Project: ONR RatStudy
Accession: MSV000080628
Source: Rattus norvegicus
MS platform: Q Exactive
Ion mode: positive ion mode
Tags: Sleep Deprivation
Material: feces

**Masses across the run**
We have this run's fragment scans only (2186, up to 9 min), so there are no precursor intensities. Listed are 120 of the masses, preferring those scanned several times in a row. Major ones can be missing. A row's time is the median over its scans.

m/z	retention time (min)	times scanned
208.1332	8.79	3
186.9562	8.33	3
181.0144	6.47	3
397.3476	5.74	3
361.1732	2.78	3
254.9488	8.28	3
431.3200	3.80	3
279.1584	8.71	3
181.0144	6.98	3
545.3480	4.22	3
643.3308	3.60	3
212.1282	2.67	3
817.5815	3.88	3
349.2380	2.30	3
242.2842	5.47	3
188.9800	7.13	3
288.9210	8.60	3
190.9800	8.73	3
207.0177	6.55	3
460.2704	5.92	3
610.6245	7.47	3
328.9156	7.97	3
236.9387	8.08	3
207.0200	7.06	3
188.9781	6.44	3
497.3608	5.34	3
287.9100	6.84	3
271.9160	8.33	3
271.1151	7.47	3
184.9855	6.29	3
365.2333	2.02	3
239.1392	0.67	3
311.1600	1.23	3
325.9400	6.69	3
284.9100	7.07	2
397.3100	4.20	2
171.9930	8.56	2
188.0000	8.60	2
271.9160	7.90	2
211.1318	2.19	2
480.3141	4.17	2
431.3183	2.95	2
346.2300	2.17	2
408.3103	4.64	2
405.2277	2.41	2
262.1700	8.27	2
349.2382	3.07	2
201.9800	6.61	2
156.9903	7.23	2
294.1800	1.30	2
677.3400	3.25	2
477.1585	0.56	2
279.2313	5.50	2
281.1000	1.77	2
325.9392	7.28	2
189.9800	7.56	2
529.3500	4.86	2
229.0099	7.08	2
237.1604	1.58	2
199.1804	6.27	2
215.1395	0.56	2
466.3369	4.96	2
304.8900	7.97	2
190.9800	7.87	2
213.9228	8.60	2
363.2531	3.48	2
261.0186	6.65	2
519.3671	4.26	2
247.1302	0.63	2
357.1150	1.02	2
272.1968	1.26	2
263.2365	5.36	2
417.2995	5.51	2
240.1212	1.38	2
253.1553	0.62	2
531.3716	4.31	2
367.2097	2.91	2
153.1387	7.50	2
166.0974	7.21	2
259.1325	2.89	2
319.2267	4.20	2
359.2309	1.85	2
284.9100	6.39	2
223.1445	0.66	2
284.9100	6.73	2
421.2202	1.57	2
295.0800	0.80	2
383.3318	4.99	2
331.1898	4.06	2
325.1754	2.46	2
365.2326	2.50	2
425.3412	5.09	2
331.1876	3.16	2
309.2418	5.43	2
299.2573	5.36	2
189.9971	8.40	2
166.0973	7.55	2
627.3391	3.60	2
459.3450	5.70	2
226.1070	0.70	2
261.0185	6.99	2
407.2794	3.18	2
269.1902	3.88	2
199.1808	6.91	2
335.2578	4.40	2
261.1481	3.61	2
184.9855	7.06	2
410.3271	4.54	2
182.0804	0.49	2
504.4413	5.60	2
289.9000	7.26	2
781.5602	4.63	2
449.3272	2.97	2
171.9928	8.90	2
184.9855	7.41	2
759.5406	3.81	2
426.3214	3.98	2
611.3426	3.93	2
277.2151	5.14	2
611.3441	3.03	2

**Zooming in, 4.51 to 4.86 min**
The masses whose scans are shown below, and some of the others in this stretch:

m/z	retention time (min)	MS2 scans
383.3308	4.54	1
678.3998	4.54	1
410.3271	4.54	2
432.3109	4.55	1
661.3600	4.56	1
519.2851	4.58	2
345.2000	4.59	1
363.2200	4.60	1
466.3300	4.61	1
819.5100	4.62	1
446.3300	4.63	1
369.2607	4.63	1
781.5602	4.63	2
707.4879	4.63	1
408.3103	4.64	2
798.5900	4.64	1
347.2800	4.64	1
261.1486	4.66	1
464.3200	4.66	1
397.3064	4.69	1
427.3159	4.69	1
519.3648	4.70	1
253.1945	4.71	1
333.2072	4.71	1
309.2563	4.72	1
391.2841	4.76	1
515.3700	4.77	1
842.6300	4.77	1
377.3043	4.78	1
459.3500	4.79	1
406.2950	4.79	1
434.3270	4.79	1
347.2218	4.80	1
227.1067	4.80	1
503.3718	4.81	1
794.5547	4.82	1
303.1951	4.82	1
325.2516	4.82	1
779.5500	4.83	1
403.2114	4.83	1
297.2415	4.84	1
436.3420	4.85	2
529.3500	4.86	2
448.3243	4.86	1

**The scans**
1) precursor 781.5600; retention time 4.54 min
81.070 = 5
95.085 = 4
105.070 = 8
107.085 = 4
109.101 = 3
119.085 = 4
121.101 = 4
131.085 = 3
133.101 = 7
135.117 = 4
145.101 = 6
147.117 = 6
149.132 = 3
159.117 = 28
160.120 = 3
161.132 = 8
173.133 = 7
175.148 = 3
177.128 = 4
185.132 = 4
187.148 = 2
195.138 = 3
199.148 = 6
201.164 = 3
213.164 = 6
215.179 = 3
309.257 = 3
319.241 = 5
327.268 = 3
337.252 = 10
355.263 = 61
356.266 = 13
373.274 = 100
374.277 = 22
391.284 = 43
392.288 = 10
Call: Ion formula C48H77O8+; adduct and structure open. Likely class: Steroids and steroid derivatives.
Peak formulas, by exact mass: 81.070: C6H9+; 95.085: C7H11+; 105.070: C8H9+; 107.085: C8H11+; 133.101: C10H13+; 145.101: C11H13+; 147.117: C11H15+; 159.117: C12H15+; 161.132: C12H17+; 173.133: C13H17+; 185.132: C14H17+; 199.148: C15H19+; 213.164: C16H21+; 319.241: C24H31+; 337.252: C24H33O+; 355.263: C24H35O2+; 373.274: C24H37O3+; 391.284: C24H39O4+

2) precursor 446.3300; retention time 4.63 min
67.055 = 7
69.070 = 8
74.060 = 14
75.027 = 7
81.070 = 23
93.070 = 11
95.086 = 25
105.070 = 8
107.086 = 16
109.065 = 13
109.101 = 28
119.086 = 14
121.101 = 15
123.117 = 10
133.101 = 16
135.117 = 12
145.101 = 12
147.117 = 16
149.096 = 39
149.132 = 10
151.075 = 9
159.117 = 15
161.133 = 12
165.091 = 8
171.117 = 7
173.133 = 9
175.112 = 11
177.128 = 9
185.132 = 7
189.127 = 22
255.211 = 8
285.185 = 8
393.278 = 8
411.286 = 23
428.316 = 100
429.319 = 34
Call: Tentative composition C24H48NO4S+.
Peak formulas, by exact mass: 67.055: C5H7+; 69.070: C5H9+; 74.060: C3H8NO+; 75.027: C3H7S+; 81.070: C6H9+; 93.070: C7H9+; 95.086: C7H11+; 105.070: C8H9+; 107.086: C8H11+; 109.065: C7H9O+; 109.101: C8H13+; 119.086: C9H11+; 123.117: C9H15+; 133.101: C10H13+; 135.117: C10H15+; 145.101: C11H13+; 147.117: C11H15+; 149.096: C10H13O+; 149.132: C11H17+; 151.075: C9H11O2+; 159.117: C12H15+; 161.133: C12H17+; 165.091: C10H13O2+; 171.117: C13H15+; 173.133: C13H17+; 175.112: C12H15O+; 177.128: C12H17O+; 185.132: C14H17+; 189.127: C13H17O+; 428.316: C24H46NO3S+ (H2O lost)

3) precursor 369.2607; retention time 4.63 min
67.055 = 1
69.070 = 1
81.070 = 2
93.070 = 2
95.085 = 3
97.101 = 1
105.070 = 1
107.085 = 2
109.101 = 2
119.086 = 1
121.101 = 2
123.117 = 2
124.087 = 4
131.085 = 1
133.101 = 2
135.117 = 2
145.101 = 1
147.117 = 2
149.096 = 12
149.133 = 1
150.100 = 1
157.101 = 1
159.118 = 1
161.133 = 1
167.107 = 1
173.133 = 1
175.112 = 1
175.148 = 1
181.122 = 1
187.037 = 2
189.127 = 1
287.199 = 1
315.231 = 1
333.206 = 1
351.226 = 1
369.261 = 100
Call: C19H38NaO5+; most likely C19H38O5 as [M+Na]+. No structure assigned. Another ion of the same compound would help confirm this.
Peak formulas, by exact mass: 67.055: C5H7+; 69.070: C5H9+; 81.070: C6H9+; 93.070: C7H9+; 95.085: C7H11+; 97.101: C7H13+; 105.070: C8H9+; 107.085: C8H11+; 109.101: C8H13+; 119.086: C9H11+; 123.117: C9H15+; 131.085: C10H11+; 133.101: C10H13+; 135.117: C10H15+; 145.101: C11H13+; 147.117: C11H15+; 149.096: C10H13O+; 149.133: C11H17+; 157.101: C12H13+; 159.118: C12H15+; 161.133: C12H17+; 167.107: C10H15O2+; 173.133: C13H17+; 175.112: C12H15O+; 175.148: C13H19+; 181.122: C11H17O2+; 189.127: C13H17O+; 369.261: precursor

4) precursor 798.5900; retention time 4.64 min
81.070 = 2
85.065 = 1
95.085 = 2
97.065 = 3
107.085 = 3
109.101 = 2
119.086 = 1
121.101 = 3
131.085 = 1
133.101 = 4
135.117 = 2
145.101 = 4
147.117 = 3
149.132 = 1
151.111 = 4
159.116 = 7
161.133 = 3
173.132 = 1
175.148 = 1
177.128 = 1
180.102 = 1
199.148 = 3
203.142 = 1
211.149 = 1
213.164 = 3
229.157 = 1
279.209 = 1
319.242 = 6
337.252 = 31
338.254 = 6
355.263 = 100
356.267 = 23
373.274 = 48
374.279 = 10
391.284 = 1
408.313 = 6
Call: [2M+NH4]+ of C24H38O4; a weak lead is 7alpha-hydroxy-3-oxo-5beta-cholan-24-oate, CC(CCC(=O)O)C1CCC2C3C(O)CC4CC(=O)CCC4(C)C3CCC12C or something close to it. Likely class: Steroids and steroid derivatives. Another ion of the same compound would help confirm this.
Peak formulas, by exact mass: 151.111: C10H15O+; 159.116: C12H15+; 319.242: C24H31+; 337.252: C24H33O+; 355.263: C24H35O2+; 373.274: C24H37O3+; 408.313: C24H42NO4+

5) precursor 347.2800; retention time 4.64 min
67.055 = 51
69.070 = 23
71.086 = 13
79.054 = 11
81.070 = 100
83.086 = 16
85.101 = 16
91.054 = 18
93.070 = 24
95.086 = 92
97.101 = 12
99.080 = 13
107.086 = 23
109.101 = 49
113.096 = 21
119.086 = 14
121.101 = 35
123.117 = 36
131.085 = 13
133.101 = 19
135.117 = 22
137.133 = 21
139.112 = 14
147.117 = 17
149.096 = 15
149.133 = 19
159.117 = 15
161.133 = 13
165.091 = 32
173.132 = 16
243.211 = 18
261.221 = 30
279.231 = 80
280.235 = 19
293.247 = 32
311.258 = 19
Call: Elutes with scan 3, and together they fit one molecule, C19H38O5, as [M+Na]+ there and [M+H]+ here. The ion is then C19H39O5+.
Peak formulas, by exact mass: 67.055: C5H7+; 69.070: C5H9+; 71.086: C5H11+; 79.054: C6H7+; 81.070: C6H9+; 83.086: C6H11+; 85.101: C6H13+; 91.054: C7H7+; 93.070: C7H9+; 95.086: C7H11+; 97.101: C7H13+; 99.080: C6H11O+; 107.086: C8H11+; 109.101: C8H13+; 113.096: C7H13O+; 119.086: C9H11+; 123.117: C9H15+; 131.085: C10H11+; 133.101: C10H13+; 135.117: C10H15+; 137.133: C10H17+; 139.112: C9H15O+; 147.117: C11H15+; 149.096: C10H13O+; 149.133: C11H17+; 159.117: C12H15+; 161.133: C12H17+; 165.091: C10H13O2+; 173.132: C13H17+; 243.211: C18H27+; 261.221: C18H29O+; 279.231: C18H31O2+; 293.247: C19H33O2+ (3 H2O lost); 311.258: C19H35O3+ (2 H2O lost)

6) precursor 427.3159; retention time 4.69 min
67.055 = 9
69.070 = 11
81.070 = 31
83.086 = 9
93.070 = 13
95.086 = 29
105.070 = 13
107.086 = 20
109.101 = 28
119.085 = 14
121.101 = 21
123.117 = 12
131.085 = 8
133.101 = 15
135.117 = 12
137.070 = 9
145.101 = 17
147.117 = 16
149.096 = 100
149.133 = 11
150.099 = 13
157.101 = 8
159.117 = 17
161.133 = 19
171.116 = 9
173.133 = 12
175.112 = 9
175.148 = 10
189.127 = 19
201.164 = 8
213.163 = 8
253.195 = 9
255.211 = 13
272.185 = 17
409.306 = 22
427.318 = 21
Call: C23H43N2O5+ fits the precursor's mass; [M+H]+ of C23H42N2O5. Structure not assigned.
Peak formulas, by exact mass: 67.055: C5H7+; 69.070: C5H9+; 81.070: C6H9+; 83.086: C6H11+; 93.070: C7H9+; 95.086: C7H11+; 105.070: C8H9+; 107.086: C8H11+; 109.101: C8H13+; 119.085: C9H11+; 123.117: C9H15+; 131.085: C10H11+; 133.101: C10H13+; 135.117: C10H15+; 137.070: C7H9N2O+; 145.101: C11H13+; 147.117: C11H15+; 149.096: C10H13O+; 149.133: C11H17+; 157.101: C12H13+; 159.117: C12H15+; 161.133: C12H17+; 171.116: C13H15+; 173.133: C13H17+; 175.112: C12H15O+; 175.148: C13H19+; 189.127: C13H17O+; 201.164: C15H21+; 213.163: C16H21+; 272.185: C14H26NO4+ (C9H17NO lost); 409.306: C23H41N2O4+ (H2O lost); 427.318: precursor

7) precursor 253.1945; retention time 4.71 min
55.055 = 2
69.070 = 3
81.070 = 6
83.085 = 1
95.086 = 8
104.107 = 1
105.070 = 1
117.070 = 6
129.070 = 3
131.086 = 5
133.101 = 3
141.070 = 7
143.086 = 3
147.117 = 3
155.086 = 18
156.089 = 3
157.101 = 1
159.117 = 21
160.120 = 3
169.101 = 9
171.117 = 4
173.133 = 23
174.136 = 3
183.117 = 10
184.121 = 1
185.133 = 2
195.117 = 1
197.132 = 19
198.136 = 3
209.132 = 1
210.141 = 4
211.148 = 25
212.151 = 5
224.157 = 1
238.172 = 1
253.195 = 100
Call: Ion formula C19H25+; adduct and structure open.
Peak formulas, by exact mass: 55.055: C4H7+ (C15H18 lost); 69.070: C5H9+ (C14H16 lost); 81.070: C6H9+ (C13H16 lost); 83.085: C6H11+ (C13H14 lost); 95.086: C7H11+ (C12H14 lost); 105.070: C8H9+ (C11H16 lost); 117.070: C9H9+ (C10H16 lost); 129.070: C10H9+ (C9H16 lost); 131.086: C10H11+ (C9H14 lost); 133.101: C10H13+ (C9H12 lost); 141.070: C11H9+ (C8H16 lost); 143.086: C11H11+ (C8H14 lost); 147.117: C11H15+ (C8H10 lost); 155.086: C12H11+ (C7H14 lost); 157.101: C12H13+ (C7H12 lost); 159.117: C12H15+ (C7H10 lost); 169.101: C13H13+ (C6H12 lost); 171.117: C13H15+ (C6H10 lost); 173.133: C13H17+ (C6H8 lost); 183.117: C14H15+ (C5H10 lost); 185.133: C14H17+ (C5H8 lost); 195.117: C15H15+ (C4H10 lost); 197.132: C15H17+ (C4H8 lost); 209.132: C16H17+ (C3H8 lost); 210.141: C16H18+•; 211.148: C16H19+ (C3H6 lost); 253.195: precursor

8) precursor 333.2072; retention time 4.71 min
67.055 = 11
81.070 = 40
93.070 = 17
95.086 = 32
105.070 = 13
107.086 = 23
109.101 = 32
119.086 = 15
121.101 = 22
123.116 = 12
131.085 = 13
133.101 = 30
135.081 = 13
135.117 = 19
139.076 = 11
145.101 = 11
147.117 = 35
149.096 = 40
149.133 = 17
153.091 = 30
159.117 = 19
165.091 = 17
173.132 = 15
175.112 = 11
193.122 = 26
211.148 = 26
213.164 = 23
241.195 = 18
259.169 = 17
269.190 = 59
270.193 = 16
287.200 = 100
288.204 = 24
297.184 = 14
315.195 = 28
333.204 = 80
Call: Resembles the [M+H-H2O]+ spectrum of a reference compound (C=C1CCC2C(C)(C(=O)O)CCCC2(C)C1CCC(=CCO)CO, m/z 319.2268); the precursor differs by +O -H2. Ion formula C20H29O4+. Treat the relationship as a lead only.
Peak formulas, by exact mass: 81.070: C6H9+; 93.070: C7H9+; 95.086: C7H11+; 105.070: C8H9+; 107.086: C8H11+; 109.101: C8H13+; 119.086: C9H11+; 123.116: C9H15+; 131.085: C10H11+; 133.101: C10H13+; 135.081: C9H11O+ (C11H18O3 lost); 135.117: C10H15+ (C10H14O4 lost); 145.101: C11H13+ (C9H16O4 lost); 147.117: C11H15+ (C9H14O4 lost); 149.096: C10H13O+ (C10H16O3 lost); 149.133: C11H17+ (C9H12O4 lost); 159.117: C12H15+ (C8H14O4 lost); 165.091: C10H13O2+ (C10H16O2 lost); 173.132: C13H17+ (C7H12O4 lost); 175.112: C12H15O+ (C8H14O3 lost); 193.122: C12H17O2+ (C8H12O2 lost); 213.164: C16H21+ (C4H8O4 lost); 269.190: C19H25O+ (CH2O2 + H2O lost); 287.200: C19H27O2+ (CH2O2 lost); 297.184: C20H25O2+ (2 H2O lost); 315.195: C20H27O3+ (H2O lost); 333.204: precursor

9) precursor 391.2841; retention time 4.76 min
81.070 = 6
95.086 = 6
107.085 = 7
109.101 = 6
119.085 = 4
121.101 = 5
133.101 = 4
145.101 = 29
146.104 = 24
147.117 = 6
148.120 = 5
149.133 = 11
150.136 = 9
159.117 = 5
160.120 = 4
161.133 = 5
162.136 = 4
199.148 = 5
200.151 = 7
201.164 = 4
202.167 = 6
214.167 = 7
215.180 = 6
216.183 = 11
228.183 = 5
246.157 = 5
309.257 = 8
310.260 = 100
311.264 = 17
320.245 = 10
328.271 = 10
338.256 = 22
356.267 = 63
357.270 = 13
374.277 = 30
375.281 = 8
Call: Tentative composition C24H39O4+. Much of the strong signal is not assigned to this ion.

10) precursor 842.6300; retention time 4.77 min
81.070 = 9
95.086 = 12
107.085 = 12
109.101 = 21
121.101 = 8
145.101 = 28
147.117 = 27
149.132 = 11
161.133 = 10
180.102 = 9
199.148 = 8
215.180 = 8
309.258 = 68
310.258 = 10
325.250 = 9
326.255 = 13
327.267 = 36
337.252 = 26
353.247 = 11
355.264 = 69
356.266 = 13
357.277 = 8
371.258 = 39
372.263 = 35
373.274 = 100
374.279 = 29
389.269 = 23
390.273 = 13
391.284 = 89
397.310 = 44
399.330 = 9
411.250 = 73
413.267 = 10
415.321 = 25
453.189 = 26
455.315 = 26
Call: Small ions: 161.133 C12H17+, 147.117 C11H15+, 145.101 C11H13+, 109.101 C8H13+, 107.085 C8H11+, 95.086 C7H11+, 81.070 C6H9+.

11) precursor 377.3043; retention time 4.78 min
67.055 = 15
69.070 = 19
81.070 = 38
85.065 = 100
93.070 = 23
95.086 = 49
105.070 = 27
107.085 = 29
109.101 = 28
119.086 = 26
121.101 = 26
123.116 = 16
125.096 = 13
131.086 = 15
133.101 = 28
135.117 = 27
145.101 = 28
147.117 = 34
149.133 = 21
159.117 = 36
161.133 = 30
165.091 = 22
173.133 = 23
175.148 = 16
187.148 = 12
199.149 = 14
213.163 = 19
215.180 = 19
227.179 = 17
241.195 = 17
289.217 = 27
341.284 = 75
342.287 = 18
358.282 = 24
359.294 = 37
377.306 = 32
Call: Ion formula C24H41O3+; adduct and structure open. Likely class: Steroids and steroid derivatives.
Peak formulas, by exact mass: 67.055: C5H7+; 69.070: C5H9+; 81.070: C6H9+; 85.065: C5H9O+; 93.070: C7H9+; 95.086: C7H11+; 105.070: C8H9+; 107.085: C8H11+; 109.101: C8H13+; 119.086: C9H11+; 123.116: C9H15+; 125.096: C8H13O+; 131.086: C10H11+; 133.101: C10H13+; 135.117: C10H15+; 145.101: C11H13+; 147.117: C11H15+; 149.133: C11H17+; 159.117: C12H15+; 161.133: C12H17+; 165.091: C10H13O2+; 173.133: C13H17+; 175.148: C13H19+; 187.148: C14H19+ (C10H22O3 lost); 199.149: C15H19+; 215.180: C16H23+ (C8H18O3 lost); 289.217: C19H29O2+ (C5H12O lost); 341.284: C24H37O+ (2 H2O lost); 359.294: C24H39O2+ (H2O lost); 377.306: precursor

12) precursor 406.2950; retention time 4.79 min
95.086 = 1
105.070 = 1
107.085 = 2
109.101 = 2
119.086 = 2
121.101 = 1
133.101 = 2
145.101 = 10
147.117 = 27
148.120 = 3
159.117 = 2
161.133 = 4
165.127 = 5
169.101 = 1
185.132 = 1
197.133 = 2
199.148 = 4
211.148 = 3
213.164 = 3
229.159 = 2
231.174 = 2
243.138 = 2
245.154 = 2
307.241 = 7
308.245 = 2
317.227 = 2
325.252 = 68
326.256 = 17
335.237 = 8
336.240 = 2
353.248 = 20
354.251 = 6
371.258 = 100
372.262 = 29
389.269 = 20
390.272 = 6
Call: C24H40NO4+; most likely C24H36O4 as [M+NH4]+. No structure assigned. Likely class: Steroids and steroid derivatives.
Peak formulas, by exact mass: 145.101: C11H13+; 147.117: C11H15+; 161.133: C12H17+; 165.127: C11H17O+; 307.241: C23H31+; 325.252: C23H33O+; 335.237: C24H31O+; 353.248: C24H33O2+ (2 H2O + NH3 lost); 371.258: C24H35O3+ (H2O + NH3 lost); 389.269: C24H37O4+ (NH3 lost)
Structure candidates for C24H36O4 [M+NH4]+, most likely first: 0.45 3,12-Diketocholanic acid, CC(CCC(=O)O)C1CCC2C3CCC4CC(=O)CCC4(C)C3CC(=O)C12C; 0.07 3,7-Diketocholanic acid, CC(CCC(=O)O)C1CCC2C3C(=O)CC4CC(=O)CCC4(C)C3CCC12C; 0.48 none of these

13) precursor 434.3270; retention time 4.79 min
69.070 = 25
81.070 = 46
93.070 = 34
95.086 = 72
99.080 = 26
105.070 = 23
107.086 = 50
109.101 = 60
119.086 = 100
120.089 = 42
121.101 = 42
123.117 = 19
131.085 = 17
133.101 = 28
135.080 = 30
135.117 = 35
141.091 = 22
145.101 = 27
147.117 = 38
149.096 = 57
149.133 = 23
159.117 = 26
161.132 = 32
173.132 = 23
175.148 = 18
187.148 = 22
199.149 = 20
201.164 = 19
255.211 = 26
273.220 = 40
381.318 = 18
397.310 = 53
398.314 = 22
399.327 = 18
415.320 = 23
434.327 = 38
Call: Ion formula C26H44NO4+; adduct and structure open.
Peak formulas, by exact mass: 69.070: C5H9+; 81.070: C6H9+; 93.070: C7H9+; 95.086: C7H11+; 99.080: C6H11O+; 105.070: C8H9+; 107.086: C8H11+; 109.101: C8H13+; 119.086: C9H11+; 123.117: C9H15+; 131.085: C10H11+; 133.101: C10H13+; 135.080: C9H11O+; 135.117: C10H15+; 141.091: C8H13O2+; 145.101: C11H13+; 147.117: C11H15+; 149.096: C10H13O+; 149.133: C11H17+; 159.117: C12H15+; 161.132: C12H17+; 173.132: C13H17+; 175.148: C13H19+; 187.148: C14H19+; 199.149: C15H19+; 201.164: C15H21+; 255.211: C19H27+ (C7H17NO4 lost); 273.220: C19H29O+ (C7H15NO3 lost); 434.327: precursor
Structure candidates for C26H43NO4 [M+H]+, most likely first: 0.15 Glycolithocholic acid, CC(CCC(=O)NCC(=O)O)C1CCC2C3CCC4CC(O)CCC4(C)C3CCC12C; 0.85 none of these

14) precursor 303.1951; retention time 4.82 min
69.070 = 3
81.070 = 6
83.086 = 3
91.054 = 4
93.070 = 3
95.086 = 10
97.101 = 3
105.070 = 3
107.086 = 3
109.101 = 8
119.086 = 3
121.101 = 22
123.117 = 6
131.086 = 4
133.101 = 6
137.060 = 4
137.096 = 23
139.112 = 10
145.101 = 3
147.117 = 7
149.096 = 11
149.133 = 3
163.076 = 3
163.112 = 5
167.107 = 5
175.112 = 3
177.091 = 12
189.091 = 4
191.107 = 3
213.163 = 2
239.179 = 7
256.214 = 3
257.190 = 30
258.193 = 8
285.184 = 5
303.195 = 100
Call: Ion formula C19H27O3+; adduct and structure open. Likely class: Prenol lipids.
Peak formulas, by exact mass: 69.070: C5H9+; 81.070: C6H9+; 83.086: C6H11+; 91.054: C7H7+; 93.070: C7H9+; 95.086: C7H11+; 97.101: C7H13+; 105.070: C8H9+ (C11H18O3 lost); 107.086: C8H11+ (C11H16O3 lost); 109.101: C8H13+ (C11H14O3 lost); 119.086: C9H11+ (C10H16O3 lost); 123.117: C9H15+ (C10H12O3 lost); 131.086: C10H11+ (C9H16O3 lost); 133.101: C10H13+ (C9H14O3 lost); 137.060: C8H9O2+ (C11H18O lost); 137.096: C9H13O+ (C10H14O2 lost); 139.112: C9H15O+ (C10H12O2 lost); 145.101: C11H13+ (C8H14O3 lost); 147.117: C11H15+ (C8H12O3 lost); 149.096: C10H13O+ (C9H14O2 lost); 149.133: C11H17+ (C8H10O3 lost); 163.076: C10H11O2+ (C9H16O lost); 163.112: C11H15O+ (C8H12O2 lost); 167.107: C10H15O2+ (C9H12O lost); 175.112: C12H15O+ (C7H12O2 lost); 177.091: C11H13O2+ (C8H14O lost); 189.091: C12H13O2+ (C7H14O lost); 191.107: C12H15O2+ (C7H12O lost); 213.163: C16H21+ (C3H6O3 lost); 239.179: C18H23+ (CH2O2 + H2O lost); 257.190: C18H25O+ (CH2O2 lost); 285.184: C19H25O2+ (H2O lost); 303.195: precursor

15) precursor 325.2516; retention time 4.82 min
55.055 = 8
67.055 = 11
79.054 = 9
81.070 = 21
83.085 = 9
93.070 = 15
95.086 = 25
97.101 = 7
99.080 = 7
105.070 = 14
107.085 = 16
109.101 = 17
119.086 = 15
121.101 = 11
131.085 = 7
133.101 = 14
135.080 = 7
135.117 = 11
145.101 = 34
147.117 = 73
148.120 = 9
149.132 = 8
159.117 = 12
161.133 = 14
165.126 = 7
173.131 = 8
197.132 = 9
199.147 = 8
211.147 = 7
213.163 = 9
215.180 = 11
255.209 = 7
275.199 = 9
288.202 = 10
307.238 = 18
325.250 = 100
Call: Ion formula C23H33O+; adduct and structure open.
Peak formulas, by exact mass: 55.055: C4H7+; 67.055: C5H7+; 79.054: C6H7+; 81.070: C6H9+; 83.085: C6H11+; 93.070: C7H9+; 95.086: C7H11+; 97.101: C7H13+; 99.080: C6H11O+; 105.070: C8H9+; 107.085: C8H11+; 109.101: C8H13+; 119.086: C9H11+; 131.085: C10H11+ (C13H22O lost); 133.101: C10H13+ (C13H20O lost); 135.080: C9H11O+ (C14H22 lost); 135.117: C10H15+ (C13H18O lost); 145.101: C11H13+ (C12H20O lost); 147.117: C11H15+ (C12H18O lost); 149.132: C11H17+ (C12H16O lost); 159.117: C12H15+ (C11H18O lost); 161.133: C12H17+ (C11H16O lost); 165.126: C11H17O+ (C12H16 lost); 173.131: C13H17+ (C10H16O lost); 197.132: C15H17+ (C8H16O lost); 199.147: C15H19+ (C8H14O lost); 211.147: C16H19+ (C7H14O lost); 213.163: C16H21+ (C7H12O lost); 215.180: C16H23+ (C7H10O lost); 255.209: C19H27+ (C4H6O lost); 325.250: precursor
Structure candidates for C23H36O3 [M+H-2H2O]+, most likely first: 0.14 CC(CCC(=O)O)C1CCC2C3CC=C4CC(O)CCC4C3CCC12C; 0.86 none of these

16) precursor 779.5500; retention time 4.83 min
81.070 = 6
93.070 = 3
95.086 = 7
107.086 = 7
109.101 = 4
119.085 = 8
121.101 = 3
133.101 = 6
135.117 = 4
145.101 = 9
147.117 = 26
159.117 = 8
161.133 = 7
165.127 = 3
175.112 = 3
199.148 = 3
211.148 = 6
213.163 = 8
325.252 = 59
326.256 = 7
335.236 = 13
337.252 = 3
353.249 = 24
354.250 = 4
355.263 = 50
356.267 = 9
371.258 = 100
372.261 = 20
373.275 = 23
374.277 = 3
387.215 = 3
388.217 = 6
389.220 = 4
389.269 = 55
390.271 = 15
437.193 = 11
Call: Small ions: 161.133 C12H17+, 159.117 C12H15+, 147.117 C11H15+, 145.101 C11H13+, 133.101 C10H13+, 119.085 C9H11+, 107.086 C8H11+, 95.086 C7H11+, 81.070 C6H9+.

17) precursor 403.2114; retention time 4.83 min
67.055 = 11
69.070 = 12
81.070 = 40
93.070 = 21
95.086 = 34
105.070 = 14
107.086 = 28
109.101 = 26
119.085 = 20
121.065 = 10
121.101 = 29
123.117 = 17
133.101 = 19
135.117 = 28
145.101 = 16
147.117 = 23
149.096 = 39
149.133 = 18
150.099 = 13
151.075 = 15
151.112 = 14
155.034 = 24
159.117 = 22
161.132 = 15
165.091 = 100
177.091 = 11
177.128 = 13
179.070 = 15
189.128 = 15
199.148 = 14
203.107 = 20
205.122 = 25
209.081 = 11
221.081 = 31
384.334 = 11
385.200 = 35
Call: Tentative composition C23H31O6+.
Peak formulas, by exact mass: 67.055: C5H7+; 69.070: C5H9+; 81.070: C6H9+; 93.070: C7H9+; 95.086: C7H11+; 105.070: C8H9+; 107.086: C8H11+; 109.101: C8H13+; 119.085: C9H11+; 121.065: C8H9O+; 123.117: C9H15+; 133.101: C10H13+; 135.117: C10H15+; 145.101: C11H13+; 147.117: C11H15+; 149.096: C10H13O+; 149.133: C11H17+; 151.075: C9H11O2+; 151.112: C10H15O+; 155.034: C7H7O4+; 159.117: C12H15+; 161.132: C12H17+; 165.091: C10H13O2+; 177.091: C11H13O2+; 177.128: C12H17O+; 179.070: C10H11O3+; 189.128: C13H17O+; 199.148: C15H19+; 203.107: C13H15O2+; 205.122: C13H17O2+ (C10H14O4 lost); 209.081: C11H13O4+ (C12H18O2 lost); 221.081: C12H13O4+ (C11H18O2 lost); 385.200: C23H29O5+ (H2O lost)

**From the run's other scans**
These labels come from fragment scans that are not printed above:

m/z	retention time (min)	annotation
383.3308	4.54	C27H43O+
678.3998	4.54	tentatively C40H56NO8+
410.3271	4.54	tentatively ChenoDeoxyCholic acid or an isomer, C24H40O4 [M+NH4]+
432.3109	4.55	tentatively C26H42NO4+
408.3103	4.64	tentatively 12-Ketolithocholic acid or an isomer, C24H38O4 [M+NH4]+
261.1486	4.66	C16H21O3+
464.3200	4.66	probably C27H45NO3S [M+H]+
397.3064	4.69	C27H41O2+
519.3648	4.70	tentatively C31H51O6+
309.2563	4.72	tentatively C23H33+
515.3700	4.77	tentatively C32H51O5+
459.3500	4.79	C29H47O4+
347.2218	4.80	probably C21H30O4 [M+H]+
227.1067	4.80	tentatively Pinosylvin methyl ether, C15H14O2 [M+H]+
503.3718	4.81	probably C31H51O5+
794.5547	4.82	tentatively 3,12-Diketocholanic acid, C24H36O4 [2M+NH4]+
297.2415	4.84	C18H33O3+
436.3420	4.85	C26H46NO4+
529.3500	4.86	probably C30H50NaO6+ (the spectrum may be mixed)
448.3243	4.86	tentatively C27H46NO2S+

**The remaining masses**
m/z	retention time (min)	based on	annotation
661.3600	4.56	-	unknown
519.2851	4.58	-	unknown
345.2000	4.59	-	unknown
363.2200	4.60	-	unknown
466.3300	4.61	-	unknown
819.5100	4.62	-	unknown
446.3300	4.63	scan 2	tentatively C24H48NO4S+
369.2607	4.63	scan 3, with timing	probably [M+Na]+ of the molecule that gives 347.2800 (C19H38O5)
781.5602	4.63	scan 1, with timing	probably [2M+H]+ of the molecule that gives 408.3103 (tentatively 12-Ketolithocholic acid or an isomer)
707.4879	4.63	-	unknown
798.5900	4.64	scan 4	tentatively 7alpha-hydroxy-3-oxo-5beta-cholan-24-oate or an isomer, C24H38O4 [2M+NH4]+
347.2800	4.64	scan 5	probably C19H38O5 [M+H]+
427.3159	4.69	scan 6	probably C23H42N2O5 [M+H]+
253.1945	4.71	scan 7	C19H25+
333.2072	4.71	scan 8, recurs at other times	C20H29O4+ (perhaps background, or a peak's tail)
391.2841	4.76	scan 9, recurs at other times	tentatively C24H39O4+ (the spectrum may be mixed) (perhaps background, or a peak's tail)
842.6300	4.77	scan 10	unknown
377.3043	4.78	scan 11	C24H41O3+
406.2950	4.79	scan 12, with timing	probably [M+NH4]+ of the molecule that gives 794.5547 (tentatively 3,12-Diketocholanic acid)
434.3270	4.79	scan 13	C26H44NO4+
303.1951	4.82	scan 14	C19H27O3+
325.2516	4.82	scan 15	C23H33O+
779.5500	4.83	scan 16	unknown
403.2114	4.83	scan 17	tentatively C23H31O6+

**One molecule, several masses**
- At 4.64 min, 2 masses probably come from one molecule, tentatively 12-Ketolithocholic acid or an isomer (C24H38O4): 408.3103 [M+NH4]+ and 781.5602 [2M+H]+.
- At 4.64 min, 2 masses probably come from one molecule, C19H38O5: 347.2800 [M+H]+ and 369.2607 [M+Na]+.
- At 4.82 min, 2 masses probably come from one molecule, tentatively 3,12-Diketocholanic acid (C24H36O4): 794.5547 [2M+NH4]+ and 406.2950 [M+NH4]+.